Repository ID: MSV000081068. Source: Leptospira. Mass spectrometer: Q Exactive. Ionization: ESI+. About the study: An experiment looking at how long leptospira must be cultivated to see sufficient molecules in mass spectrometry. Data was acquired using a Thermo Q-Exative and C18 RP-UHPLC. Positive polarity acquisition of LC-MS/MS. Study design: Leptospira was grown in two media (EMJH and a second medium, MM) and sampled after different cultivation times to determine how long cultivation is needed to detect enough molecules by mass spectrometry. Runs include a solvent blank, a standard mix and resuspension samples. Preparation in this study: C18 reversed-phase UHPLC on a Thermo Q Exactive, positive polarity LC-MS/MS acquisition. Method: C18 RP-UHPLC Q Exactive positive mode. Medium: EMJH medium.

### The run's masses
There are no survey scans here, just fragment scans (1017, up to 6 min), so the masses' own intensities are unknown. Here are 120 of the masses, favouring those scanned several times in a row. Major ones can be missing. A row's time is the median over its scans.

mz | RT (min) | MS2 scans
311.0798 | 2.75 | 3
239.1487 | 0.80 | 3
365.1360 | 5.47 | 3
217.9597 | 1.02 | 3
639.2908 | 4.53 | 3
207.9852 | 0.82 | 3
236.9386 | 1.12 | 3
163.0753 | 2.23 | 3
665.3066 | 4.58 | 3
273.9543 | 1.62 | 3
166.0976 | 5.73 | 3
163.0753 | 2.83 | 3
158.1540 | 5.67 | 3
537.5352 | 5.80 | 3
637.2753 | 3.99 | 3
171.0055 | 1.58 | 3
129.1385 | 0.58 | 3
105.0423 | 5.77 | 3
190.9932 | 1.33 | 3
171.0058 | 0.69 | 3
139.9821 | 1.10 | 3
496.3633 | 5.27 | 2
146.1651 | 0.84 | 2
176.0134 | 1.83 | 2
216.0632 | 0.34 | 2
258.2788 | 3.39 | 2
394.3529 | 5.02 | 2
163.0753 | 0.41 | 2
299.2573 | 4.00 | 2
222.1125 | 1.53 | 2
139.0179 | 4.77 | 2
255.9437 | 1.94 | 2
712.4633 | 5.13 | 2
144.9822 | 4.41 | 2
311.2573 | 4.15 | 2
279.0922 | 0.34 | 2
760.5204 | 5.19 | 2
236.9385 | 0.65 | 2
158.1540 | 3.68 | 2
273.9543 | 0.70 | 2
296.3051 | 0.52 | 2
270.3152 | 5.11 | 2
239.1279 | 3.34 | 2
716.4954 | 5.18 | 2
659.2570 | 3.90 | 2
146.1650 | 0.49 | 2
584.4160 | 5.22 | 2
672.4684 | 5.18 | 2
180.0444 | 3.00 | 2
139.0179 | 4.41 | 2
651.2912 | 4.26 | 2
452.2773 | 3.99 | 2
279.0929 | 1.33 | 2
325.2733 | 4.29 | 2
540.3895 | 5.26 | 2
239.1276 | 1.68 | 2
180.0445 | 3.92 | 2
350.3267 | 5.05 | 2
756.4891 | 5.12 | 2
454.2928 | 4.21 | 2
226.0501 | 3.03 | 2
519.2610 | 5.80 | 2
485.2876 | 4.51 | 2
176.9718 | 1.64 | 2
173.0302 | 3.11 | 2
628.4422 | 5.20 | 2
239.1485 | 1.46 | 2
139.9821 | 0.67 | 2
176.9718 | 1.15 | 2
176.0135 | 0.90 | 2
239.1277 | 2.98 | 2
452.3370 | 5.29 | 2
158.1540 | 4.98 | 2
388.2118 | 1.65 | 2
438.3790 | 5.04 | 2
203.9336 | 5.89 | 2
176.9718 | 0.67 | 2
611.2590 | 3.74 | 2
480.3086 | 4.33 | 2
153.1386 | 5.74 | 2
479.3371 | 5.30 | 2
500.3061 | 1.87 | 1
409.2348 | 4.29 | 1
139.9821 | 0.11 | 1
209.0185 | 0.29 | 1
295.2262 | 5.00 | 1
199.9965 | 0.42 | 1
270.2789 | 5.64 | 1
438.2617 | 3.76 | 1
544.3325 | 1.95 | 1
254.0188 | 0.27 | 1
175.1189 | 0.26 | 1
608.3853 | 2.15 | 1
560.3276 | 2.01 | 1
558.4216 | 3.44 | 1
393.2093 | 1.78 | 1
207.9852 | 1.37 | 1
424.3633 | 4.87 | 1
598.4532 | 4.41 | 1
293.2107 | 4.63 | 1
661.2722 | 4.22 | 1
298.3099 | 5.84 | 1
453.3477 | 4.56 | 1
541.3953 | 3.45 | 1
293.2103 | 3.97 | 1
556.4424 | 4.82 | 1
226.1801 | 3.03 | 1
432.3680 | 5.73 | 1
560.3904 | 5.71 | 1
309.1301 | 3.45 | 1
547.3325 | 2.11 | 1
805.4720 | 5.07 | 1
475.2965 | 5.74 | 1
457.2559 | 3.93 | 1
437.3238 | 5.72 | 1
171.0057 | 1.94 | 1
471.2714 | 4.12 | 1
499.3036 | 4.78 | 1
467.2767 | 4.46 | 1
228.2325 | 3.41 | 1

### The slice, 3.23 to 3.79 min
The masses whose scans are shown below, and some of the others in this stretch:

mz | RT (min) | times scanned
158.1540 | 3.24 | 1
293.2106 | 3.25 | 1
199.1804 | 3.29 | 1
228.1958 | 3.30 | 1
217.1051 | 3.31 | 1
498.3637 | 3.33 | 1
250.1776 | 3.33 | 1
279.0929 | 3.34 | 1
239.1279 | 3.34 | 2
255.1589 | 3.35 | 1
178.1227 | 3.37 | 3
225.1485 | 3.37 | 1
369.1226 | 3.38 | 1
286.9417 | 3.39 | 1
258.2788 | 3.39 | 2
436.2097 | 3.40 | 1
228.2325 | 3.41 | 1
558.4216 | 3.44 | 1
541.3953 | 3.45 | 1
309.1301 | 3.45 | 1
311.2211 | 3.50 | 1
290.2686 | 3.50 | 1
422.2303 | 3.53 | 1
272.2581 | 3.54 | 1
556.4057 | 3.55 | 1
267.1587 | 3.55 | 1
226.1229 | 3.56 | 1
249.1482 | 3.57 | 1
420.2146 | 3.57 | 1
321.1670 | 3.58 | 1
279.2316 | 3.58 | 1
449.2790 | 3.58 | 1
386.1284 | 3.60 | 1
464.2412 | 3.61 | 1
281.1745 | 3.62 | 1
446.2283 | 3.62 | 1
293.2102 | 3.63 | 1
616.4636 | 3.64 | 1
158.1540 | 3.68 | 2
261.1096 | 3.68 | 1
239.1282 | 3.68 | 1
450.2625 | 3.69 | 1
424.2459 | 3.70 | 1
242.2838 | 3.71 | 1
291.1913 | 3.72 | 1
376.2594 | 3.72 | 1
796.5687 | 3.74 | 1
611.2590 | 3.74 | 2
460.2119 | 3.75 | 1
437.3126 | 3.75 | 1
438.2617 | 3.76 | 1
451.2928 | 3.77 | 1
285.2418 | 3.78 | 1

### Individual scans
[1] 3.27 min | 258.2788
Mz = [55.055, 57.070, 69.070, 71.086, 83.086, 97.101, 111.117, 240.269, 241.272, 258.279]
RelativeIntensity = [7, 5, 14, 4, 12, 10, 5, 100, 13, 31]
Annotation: Ion C16H36NO+, likely [M+H]+ of C16H35NO; structure open. Estimated probability 0.99.
Peak formulas, by exact mass: 55.055: C4H7+ | 57.070: C4H9+ | 69.070: C5H9+ | 71.086: C5H11+ | 83.086: C6H11+ | 97.101: C7H13+ | 111.117: C8H15+ | 240.269: C16H34N+ | 258.279: C16H36NO+ precursor
Candidates for C16H35NO [M+H]+, with the chance of each: 1-aminohexadecan-2-ol, CCCCCCCCCCCCCCC(O)CN 22% | CCCCCCCCCCCCC(O)CCCN (in silico) 3% | not listed 75%

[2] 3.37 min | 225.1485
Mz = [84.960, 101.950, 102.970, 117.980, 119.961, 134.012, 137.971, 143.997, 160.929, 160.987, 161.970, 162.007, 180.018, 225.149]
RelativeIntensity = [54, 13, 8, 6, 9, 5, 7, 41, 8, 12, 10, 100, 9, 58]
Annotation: Best ion formula, uncertain: C13H21O3+. The call may need more than this one scan. Some main peaks are unassigned, so the spectrum may be mixed.

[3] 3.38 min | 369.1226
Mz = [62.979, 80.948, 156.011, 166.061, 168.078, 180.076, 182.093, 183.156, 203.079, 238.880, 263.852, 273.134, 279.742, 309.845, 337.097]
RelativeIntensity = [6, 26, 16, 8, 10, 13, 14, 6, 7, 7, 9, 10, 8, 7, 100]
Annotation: Ion C15H21N4O5S+, likely [M+H]+ of C15H20N4O5S; structure open. Estimated probability 0.93.
Peak formulas, by exact mass: 156.011: C6H6NO2S+ | 166.061: C7H8N3O2+ | 168.078: C7H10N3O2+ | 180.076: C8H10N3O2+ | 182.093: C8H12N3O2+ | 337.097: C14H17N4O4S+

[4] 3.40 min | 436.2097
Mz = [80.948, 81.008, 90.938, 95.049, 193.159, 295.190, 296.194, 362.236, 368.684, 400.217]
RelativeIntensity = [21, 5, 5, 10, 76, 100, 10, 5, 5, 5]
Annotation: Precursor loses C2H8NO4P to 295.190. Small ions: 95.049 C6H7O+.

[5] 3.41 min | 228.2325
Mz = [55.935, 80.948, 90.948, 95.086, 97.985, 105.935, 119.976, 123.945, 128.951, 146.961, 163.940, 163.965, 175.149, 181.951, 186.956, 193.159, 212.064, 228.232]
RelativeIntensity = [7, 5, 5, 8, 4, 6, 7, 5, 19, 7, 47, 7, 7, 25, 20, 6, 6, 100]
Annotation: Reads as inorganic or metal-containing ion. Estimated probability 0.80.

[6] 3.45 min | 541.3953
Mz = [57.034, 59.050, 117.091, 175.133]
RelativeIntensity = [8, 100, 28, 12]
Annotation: Putatively PPG (9) (C27H56O10, [M+H]+): CC(O)COC(C)COC(C)COC(C)COC(C)COC(C)COC(C)COC(C)COC(C)CO.
Peak formulas, by exact mass: 57.034: C3H5O+ | 59.050: C3H7O+ | 117.091: C6H13O2+ | 175.133: C9H19O3+

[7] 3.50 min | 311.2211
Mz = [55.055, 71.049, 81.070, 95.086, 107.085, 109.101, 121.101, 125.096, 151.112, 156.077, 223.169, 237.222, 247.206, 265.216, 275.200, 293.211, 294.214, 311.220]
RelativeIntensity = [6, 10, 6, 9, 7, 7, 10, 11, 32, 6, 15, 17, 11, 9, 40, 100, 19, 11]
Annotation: Ion formula C18H31O4+; adduct and structure open. Estimated probability 0.99.
Peak formulas, by exact mass: 55.055: C4H7+ | 71.049: C4H7O+ | 81.070: C6H9+ | 95.086: C7H11+ | 107.085: C8H11+ | 109.101: C8H13+ | 121.101: C9H13+ | 125.096: C8H13O+ | 151.112: C10H15O+ | 223.169: C14H23O2+ | 237.222: C16H29O+ | 247.206: C17H27O+ | 265.216: C17H29O2+ | 275.200: C18H27O2+ | 293.211: C18H29O3+ | 311.220: C18H31O4+ precursor

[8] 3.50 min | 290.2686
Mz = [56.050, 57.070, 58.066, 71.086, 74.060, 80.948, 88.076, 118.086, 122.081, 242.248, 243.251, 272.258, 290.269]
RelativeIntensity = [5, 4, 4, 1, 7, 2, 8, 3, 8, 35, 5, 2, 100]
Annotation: Ion formula C16H36NO3+; adduct and structure open. Estimated probability 0.99.
Peak formulas, by exact mass: 56.050: C3H6N+ | 57.070: C4H9+ | 58.066: C3H8N+ | 71.086: C5H11+ | 74.060: C3H8NO+ | 88.076: C4H10NO+ | 118.086: C5H12NO2+ | 122.081: C4H12NO3+ | 242.248: C15H32NO+ | 272.258: C16H34NO2+ | 290.269: C16H36NO3+ precursor

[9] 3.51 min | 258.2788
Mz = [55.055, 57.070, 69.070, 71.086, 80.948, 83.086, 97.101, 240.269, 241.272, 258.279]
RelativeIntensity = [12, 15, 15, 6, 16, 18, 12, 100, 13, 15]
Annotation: Ion C16H36NO+, likely [M+H]+ of C16H35NO; structure open. Estimated probability 0.98.
Peak formulas, by exact mass: 55.055: C4H7+ | 57.070: C4H9+ | 69.070: C5H9+ | 71.086: C5H11+ | 83.086: C6H11+ | 97.101: C7H13+ | 240.269: C16H34N+ | 258.279: C16H36NO+ precursor
Candidates for C16H35NO [M+H]+, with the chance of each: 1-aminohexadecan-2-ol, CCCCCCCCCCCCCCC(O)CN 22% | CCCCCCCCCCCCC(O)CCCN (in silico) 3% | not listed 75%

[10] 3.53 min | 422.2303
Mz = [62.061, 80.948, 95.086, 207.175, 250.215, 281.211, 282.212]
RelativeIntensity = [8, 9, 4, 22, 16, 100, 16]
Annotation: Lipid: LPE 14:2 (C19H36NO7P, [M+H]+).
Peak formulas, by exact mass: 62.061: C2H8NO+ | 95.086: C7H11+ | 207.175: C14H23O+ | 281.211: C17H29O3+

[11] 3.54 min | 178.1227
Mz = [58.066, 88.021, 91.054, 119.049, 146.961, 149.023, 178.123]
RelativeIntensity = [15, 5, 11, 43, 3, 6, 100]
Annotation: Ion formula C11H16NO+; adduct and structure open. Estimated probability 1.00.
Peak formulas, by exact mass: 58.066: C3H8N+ | 91.054: C7H7+ | 119.049: C8H7O+ | 178.123: C11H16NO+ precursor
Candidates for C11H16NO [M]+, with the chance of each: (3-formylphenyl)methyl-trimethylazanium, C[N+](C)(C)Cc1cccc(C=O)c1 34% | (2-formylphenyl)methyl-trimethylazanium, C[N+](C)(C)Cc1ccccc1C=O 27% | trimethyl(phenacyl)azanium, C[N+](C)(C)CC(=O)c1ccccc1 16% | (4-formylphenyl)methyl-trimethylazanium, C[N+](C)(C)Cc1ccc(C=O)cc1 4% | not listed 19%

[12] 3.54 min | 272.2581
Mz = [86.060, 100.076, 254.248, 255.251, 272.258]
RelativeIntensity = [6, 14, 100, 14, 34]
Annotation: Ion C16H34NO2+, likely [M+H]+ of C16H33NO2; structure open. Estimated probability 0.81.
Peak formulas, by exact mass: 86.060: C4H8NO+ | 100.076: C5H10NO+ | 254.248: C16H32NO+ | 272.258: C16H34NO2+ precursor
Candidates for C16H33NO2 [M+H]+, with the chance of each: CCCCCCCCCCCCN1CCOC(O)C1 (in silico) 11% | not listed 89%

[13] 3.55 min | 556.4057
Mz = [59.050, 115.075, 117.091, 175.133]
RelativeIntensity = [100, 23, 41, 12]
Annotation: Ion C27H58NO10+, likely [M+NH4]+ of C27H54O10; structure open. Estimated probability 0.95. Class: Organooxygen compounds.
Peak formulas, by exact mass: 59.050: C3H7O+ | 115.075: C6H11O2+ | 117.091: C6H13O2+ | 175.133: C9H19O3+
Candidates for C27H54O10 [M+NH4]+, with the chance of each: CC(O)COC(C)COC(C)COC(C)COC(C)COC(C)COC(C)COC(C)COCC1CO1 (in silico) 11% | CC(CO)OCC(C)OCC(C)OCC(C)OCC(C)OCC(C)OCC(C)OCC(C)OCC1CO1 (in silico) 3% | not listed 86%

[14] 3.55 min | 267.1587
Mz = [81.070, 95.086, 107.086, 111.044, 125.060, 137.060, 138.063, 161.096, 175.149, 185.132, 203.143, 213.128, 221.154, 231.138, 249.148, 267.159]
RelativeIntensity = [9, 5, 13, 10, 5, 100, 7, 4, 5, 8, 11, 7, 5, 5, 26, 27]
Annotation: Ion formula C15H23O4+; adduct and structure open. Estimated probability 1.00.
Peak formulas, by exact mass: 81.070: C6H9+ | 95.086: C7H11+ | 107.086: C8H11+ | 111.044: C6H7O2+ | 125.060: C7H9O2+ | 137.060: C8H9O2+ | 161.096: C11H13O+ | 175.149: C13H19+ | 185.132: C14H17+ | 203.143: C14H19O+ | 213.128: C15H17O+ | 221.154: C14H21O2+ | 231.138: C15H19O2+ | 249.148: C15H21O3+ | 267.159: C15H23O4+ precursor

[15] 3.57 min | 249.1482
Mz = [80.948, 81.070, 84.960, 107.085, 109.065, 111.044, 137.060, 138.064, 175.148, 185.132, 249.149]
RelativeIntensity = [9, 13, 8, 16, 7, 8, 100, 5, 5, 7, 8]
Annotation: Ion formula C15H21O3+; adduct and structure open. Estimated probability 1.00.
Peak formulas, by exact mass: 81.070: C6H9+ | 107.085: C8H11+ | 109.065: C7H9O+ | 111.044: C6H7O2+ | 137.060: C8H9O2+ | 175.148: C13H19+ | 185.132: C14H17+ | 249.149: C15H21O3+ precursor

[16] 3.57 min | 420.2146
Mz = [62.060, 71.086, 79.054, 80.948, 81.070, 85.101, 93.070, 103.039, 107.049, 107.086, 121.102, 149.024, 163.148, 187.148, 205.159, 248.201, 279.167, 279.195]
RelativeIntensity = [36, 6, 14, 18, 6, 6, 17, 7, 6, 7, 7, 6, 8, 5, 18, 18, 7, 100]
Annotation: Lipid: LPE 14:3 (C19H34NO7P, [M+H]+).
Peak formulas, by exact mass: 62.060: C2H8NO+ | 71.086: C5H11+ | 79.054: C6H7+ | 81.070: C6H9+ | 85.101: C6H13+ | 93.070: C7H9+ | 103.039: C4H7O3+ | 107.049: C7H7O+ | 107.086: C8H11+ | 121.102: C9H13+ | 149.024: C8H5O3+ | 163.148: C12H19+ | 187.148: C14H19+ | 205.159: C14H21O+ | 248.201: C16H26NO+ | 279.195: C17H27O3+

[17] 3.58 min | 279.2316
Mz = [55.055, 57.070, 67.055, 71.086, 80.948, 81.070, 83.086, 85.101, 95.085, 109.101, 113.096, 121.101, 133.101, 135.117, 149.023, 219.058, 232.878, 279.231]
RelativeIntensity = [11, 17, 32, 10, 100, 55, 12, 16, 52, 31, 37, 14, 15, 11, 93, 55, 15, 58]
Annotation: Ion formula C18H31O2+; adduct and structure open. Estimated probability 1.00. Class: Fatty Acyls.
Peak formulas, by exact mass: 55.055: C4H7+ | 57.070: C4H9+ | 67.055: C5H7+ | 71.086: C5H11+ | 81.070: C6H9+ | 83.086: C6H11+ | 85.101: C6H13+ | 95.085: C7H11+ | 109.101: C8H13+ | 113.096: C7H13O+ | 121.101: C9H13+ | 133.101: C10H13+ | 135.117: C10H15+ | 279.231: C18H31O2+ precursor

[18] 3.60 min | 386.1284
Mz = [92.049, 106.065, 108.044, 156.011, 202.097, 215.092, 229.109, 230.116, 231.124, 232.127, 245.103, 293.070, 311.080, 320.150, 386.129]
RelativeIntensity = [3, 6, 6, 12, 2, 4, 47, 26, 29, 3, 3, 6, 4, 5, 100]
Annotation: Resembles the [M+H]+ spectrum of Sulfapyrazole (Cc1cc(NS(=O)(=O)c2ccc(N)cc2)n(-c2ccccc2)n1, m/z 329.1067); the precursor differs by +C2H3NO. Likely C18H19N5O3S, observed as [M+H]+. The scaffold is a hypothesis.
Peak formulas, by exact mass: 92.049: C6H6N+ | 106.065: C7H8N+ | 108.044: C6H6NO+ | 156.011: C6H6NO2S+ | 202.097: C11H12N3O+ | 215.092: C11H11N4O+ | 229.109: C12H13N4O+ | 230.116: C12H14N4O+• | 231.124: C12H15N4O+ | 293.070: C12H13N4O3S+ | 386.129: C18H20N5O3S+ precursor

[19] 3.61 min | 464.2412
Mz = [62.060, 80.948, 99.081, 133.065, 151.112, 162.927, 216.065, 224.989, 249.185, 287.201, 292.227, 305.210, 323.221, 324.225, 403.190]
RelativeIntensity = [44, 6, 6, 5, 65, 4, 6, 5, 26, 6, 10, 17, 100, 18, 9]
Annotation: Precursor loses C2H8NO4P to 323.221. Small ions: 151.112 C10H15O+, 99.081 C6H11O+, 62.060 C2H8NO+.

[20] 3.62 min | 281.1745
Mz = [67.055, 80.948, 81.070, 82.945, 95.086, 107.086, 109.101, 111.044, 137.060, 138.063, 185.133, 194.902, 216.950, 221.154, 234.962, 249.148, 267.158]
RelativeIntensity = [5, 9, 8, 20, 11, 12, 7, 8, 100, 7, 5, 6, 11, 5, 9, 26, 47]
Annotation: Ion C16H25O4+, likely [M+H]+ of C16H24O4; structure open. Estimated probability 0.80.
Peak formulas, by exact mass: 67.055: C5H7+ | 81.070: C6H9+ | 95.086: C7H11+ | 107.086: C8H11+ | 109.101: C8H13+ | 111.044: C6H7O2+ | 137.060: C8H9O2+ | 185.133: C14H17+ | 221.154: C14H21O2+ | 249.148: C15H21O3+

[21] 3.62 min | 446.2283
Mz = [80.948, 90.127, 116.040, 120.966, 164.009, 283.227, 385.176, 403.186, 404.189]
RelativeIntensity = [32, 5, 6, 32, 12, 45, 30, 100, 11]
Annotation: Tentatively the lipid LPE 14:1 (C19H38NO7P, [M+Na]+). Estimated probability 0.53.
Peak formulas, by exact mass: 164.009: C2H8NNaO4P+ | 283.227: C17H31O3+ | 385.176: C17H31NaO6P+ | 403.186: C17H33NaO7P+

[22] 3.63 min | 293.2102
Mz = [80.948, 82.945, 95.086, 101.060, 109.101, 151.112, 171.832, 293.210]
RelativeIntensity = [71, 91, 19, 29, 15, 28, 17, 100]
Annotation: Small ions: 151.112 C10H15O+, 109.101 C8H13+, 101.060 C5H9O2+, 95.086 C7H11+.

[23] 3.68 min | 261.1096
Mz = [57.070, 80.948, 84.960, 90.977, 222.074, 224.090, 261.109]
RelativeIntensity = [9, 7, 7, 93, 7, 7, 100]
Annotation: Ion formula C13H18NaO4+; adduct and structure open. This ion alone may not settle the call.

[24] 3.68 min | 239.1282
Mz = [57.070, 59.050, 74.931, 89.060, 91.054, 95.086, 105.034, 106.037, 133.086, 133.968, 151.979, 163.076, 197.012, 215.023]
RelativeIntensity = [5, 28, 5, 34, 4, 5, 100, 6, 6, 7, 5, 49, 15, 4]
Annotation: Ion C13H19O4+, likely [M+H]+ of C13H18O4; structure open. Estimated probability 0.95.
Peak formulas, by exact mass: 57.070: C4H9+ | 59.050: C3H7O+ | 89.060: C4H9O2+ | 91.054: C7H7+ | 95.086: C7H11+ | 105.034: C7H5O+ | 133.086: C6H13O3+ | 163.076: C10H11O2+
Candidates for C13H18O4 [M+H]+, with the chance of each: 2-[2-(2-methoxyethoxy)ethoxy]-1-phenylethanone, COCCOCCOCC(=O)c1ccccc1 14% | 1-(2-hydroxypropoxy)propan-2-yl benzoate, CC(O)COCC(C)OC(=O)c1ccccc1 9% | not listed 77%

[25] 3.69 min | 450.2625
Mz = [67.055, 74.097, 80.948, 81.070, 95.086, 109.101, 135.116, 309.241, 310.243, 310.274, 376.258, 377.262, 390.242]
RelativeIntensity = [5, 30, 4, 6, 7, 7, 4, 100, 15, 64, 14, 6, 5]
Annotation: Fragments are those of a lysophosphatidylethanolamine. Mass fits LPE 16:2, C21H40NO7P, as [M+H]+.
Peak formulas, by exact mass: 67.055: C5H7+ | 74.097: C4H12N+ | 81.070: C6H9+ | 95.086: C7H11+ | 109.101: C8H13+ | 135.116: C10H15+ | 310.274: C19H36NO2+ | 390.242: C19H37NO5P+

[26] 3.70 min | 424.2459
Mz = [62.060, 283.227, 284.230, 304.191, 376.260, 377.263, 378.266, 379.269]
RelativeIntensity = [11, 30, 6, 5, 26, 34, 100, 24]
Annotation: Appears at about the same time as scan 21, and the two masses fit one molecule, C19H38NO7P, as [M+Na]+ there and [M+H]+ here. Fragments are those of a lysophosphatidylethanolamine. Mass fits LPE 14:1, C19H38NO7P, as [M+H]+.
Peak formulas, by exact mass: 62.060: C2H8NO+ | 283.227: C17H31O3+ | 304.191: C18H26NO3+

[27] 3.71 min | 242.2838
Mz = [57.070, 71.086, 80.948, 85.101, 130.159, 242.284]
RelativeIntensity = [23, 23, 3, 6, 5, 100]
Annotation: Ion formula C16H36N+; adduct and structure open. Estimated probability 1.00.
Peak formulas, by exact mass: 57.070: C4H9+ | 71.086: C5H11+ | 85.101: C6H13+ | 130.159: C8H20N+ | 242.284: C16H36N+ precursor

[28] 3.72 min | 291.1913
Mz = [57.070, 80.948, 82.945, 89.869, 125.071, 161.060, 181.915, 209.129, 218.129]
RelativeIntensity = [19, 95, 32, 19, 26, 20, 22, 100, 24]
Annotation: Small ions: 57.070 C4H9+.

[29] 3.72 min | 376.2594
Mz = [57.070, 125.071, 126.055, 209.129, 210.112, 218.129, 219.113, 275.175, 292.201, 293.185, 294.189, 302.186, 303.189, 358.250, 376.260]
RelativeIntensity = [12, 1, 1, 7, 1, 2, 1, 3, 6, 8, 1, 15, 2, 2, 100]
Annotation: Likely CC(C)(C)C(=O)Nc1cc(NC(=O)C(C)(C)C)cc(NC(=O)C(C)(C)C)c1 (C21H33N3O3, [M+H]+). Estimated probability 0.76.
Peak formulas, by exact mass: 57.070: C4H9+ (piece *C(C)(C)C) | 125.071: C6H9N2O+ | 126.055: C6H8NO2+ | 209.129: C11H17N2O2+ | 210.112: C11H16NO3+ | 218.129: C12H16N3O+ | 219.113: C12H15N2O2+ | 275.175: C16H23N2O2+ (piece *c1cc(NC(=O)C(C)(C)C)cc(NC(=O)C(C)(C)C)c1) | 292.201: C16H26N3O2+ (piece *Nc1cc(NC(=O)C(C)(C)C)cc(NC(=O)C(C)(C)C)c1) | 302.186: C17H24N3O2+ | 358.250: C21H32N3O2+ | 376.260: C21H34N3O3+ precursor
Candidates for C21H33N3O3 [M+H]+, with the chance of each: CC(C)(C)C(=O)Nc1cc(NC(=O)C(C)(C)C)cc(NC(=O)C(C)(C)C)c1 76% | not listed 24%

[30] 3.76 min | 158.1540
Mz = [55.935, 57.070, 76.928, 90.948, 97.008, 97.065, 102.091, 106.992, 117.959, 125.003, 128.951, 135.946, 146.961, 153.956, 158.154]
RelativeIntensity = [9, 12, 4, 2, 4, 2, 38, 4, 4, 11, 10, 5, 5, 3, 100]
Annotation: Ion C9H20NO+, likely [M+H]+ of C9H19NO; structure open. Estimated probability 0.89.
Peak formulas, by exact mass: 57.070: C4H9+ | 102.091: C5H12NO+ | 158.154: C9H20NO+ precursor
Candidates for C9H19NO [M+H]+, with the chance of each: 3-methyl-N-(2-methylpropyl)butanamide, CC(C)CNC(=O)CC(C)C 6% | N-(2-methylpropyl)pentanamide, CCCCC(=O)NCC(C)C 6% | N,N-dibutylformamide, CCCCN(C=O)CCCC 5% | not listed 83%

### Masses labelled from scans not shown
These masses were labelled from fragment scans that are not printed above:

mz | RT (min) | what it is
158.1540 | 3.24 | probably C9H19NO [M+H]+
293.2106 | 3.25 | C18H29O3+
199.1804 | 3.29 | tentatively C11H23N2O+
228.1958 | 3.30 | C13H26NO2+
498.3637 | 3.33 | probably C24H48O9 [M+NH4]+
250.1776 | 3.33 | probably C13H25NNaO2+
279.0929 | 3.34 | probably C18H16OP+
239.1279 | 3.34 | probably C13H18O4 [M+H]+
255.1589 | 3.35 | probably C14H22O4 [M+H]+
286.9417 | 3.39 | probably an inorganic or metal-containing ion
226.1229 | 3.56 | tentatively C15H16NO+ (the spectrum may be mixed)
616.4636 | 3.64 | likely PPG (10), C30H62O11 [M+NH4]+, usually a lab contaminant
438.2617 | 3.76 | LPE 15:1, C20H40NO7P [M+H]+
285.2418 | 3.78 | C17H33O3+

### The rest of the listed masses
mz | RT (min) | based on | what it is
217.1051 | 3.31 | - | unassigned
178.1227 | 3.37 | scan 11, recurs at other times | C11H16NO+ (perhaps background, or a peak's tail)
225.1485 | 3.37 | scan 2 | tentatively C13H21O3+ (the spectrum may be mixed)
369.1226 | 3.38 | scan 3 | probably C15H20N4O5S [M+H]+
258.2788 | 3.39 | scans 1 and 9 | probably C16H35NO [M+H]+
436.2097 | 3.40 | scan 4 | unassigned
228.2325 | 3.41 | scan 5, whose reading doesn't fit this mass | unassigned
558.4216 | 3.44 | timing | probably [M+NH4]+ of the molecule that gives 541.3953 (putatively PPG (9)), usually a lab contaminant
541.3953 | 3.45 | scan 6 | putatively PPG (9), C27H56O10 [M+H]+, usually a lab contaminant
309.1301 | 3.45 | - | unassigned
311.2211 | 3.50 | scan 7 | C18H31O4+
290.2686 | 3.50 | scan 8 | C16H36NO3+
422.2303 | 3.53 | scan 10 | LPE 14:2, C19H36NO7P [M+H]+
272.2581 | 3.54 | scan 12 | probably C16H33NO2 [M+H]+
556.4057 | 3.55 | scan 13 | probably C27H54O10 [M+NH4]+
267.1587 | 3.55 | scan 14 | C15H23O4+
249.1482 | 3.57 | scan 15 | C15H21O3+
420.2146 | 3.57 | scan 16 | LPE 14:3, C19H34NO7P [M+H]+
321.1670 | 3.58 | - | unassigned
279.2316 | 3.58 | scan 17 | C18H31O2+
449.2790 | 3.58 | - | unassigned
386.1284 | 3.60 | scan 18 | probably C18H19N5O3S [M+H]+
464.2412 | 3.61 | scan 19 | unassigned
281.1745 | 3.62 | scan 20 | probably C16H24O4 [M+H]+
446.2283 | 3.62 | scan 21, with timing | probably [M+Na]+ of the molecule that gives 424.2459 (LPE 14:1)
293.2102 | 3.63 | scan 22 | unassigned
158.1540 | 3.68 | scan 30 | probably C9H19NO [M+H]+
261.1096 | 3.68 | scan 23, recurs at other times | probably C13H18NaO4+ (perhaps background, or a peak's tail)
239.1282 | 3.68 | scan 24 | probably C13H18O4 [M+H]+
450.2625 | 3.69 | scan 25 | LPE 16:2, C21H40NO7P [M+H]+
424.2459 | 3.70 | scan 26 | LPE 14:1, C19H38NO7P [M+H]+
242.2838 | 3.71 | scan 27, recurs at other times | C16H36N+ (perhaps background, or a peak's tail)
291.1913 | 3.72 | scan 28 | unassigned
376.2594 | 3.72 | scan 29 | likely CC(C)(C)C(=O)Nc1cc(NC(=O)C(C)(C)C)cc(NC(=O)C(C)(C)C)c1, C21H33N3O3 [M+H]+, usually a lab contaminant
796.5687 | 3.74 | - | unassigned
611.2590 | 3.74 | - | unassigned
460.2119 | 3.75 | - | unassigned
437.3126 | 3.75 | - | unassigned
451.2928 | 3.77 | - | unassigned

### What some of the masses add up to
- At 3.45 min, 2 masses probably come from one molecule, putatively PPG (9) (C27H56O10), usually a lab contaminant: 541.3953 [M+H]+ and 558.4216 [M+NH4]+.
- At 3.70 min, 2 masses probably come from one molecule, LPE 14:1 (C19H38NO7P): 424.2459 [M+H]+ and 446.2283 [M+Na]+.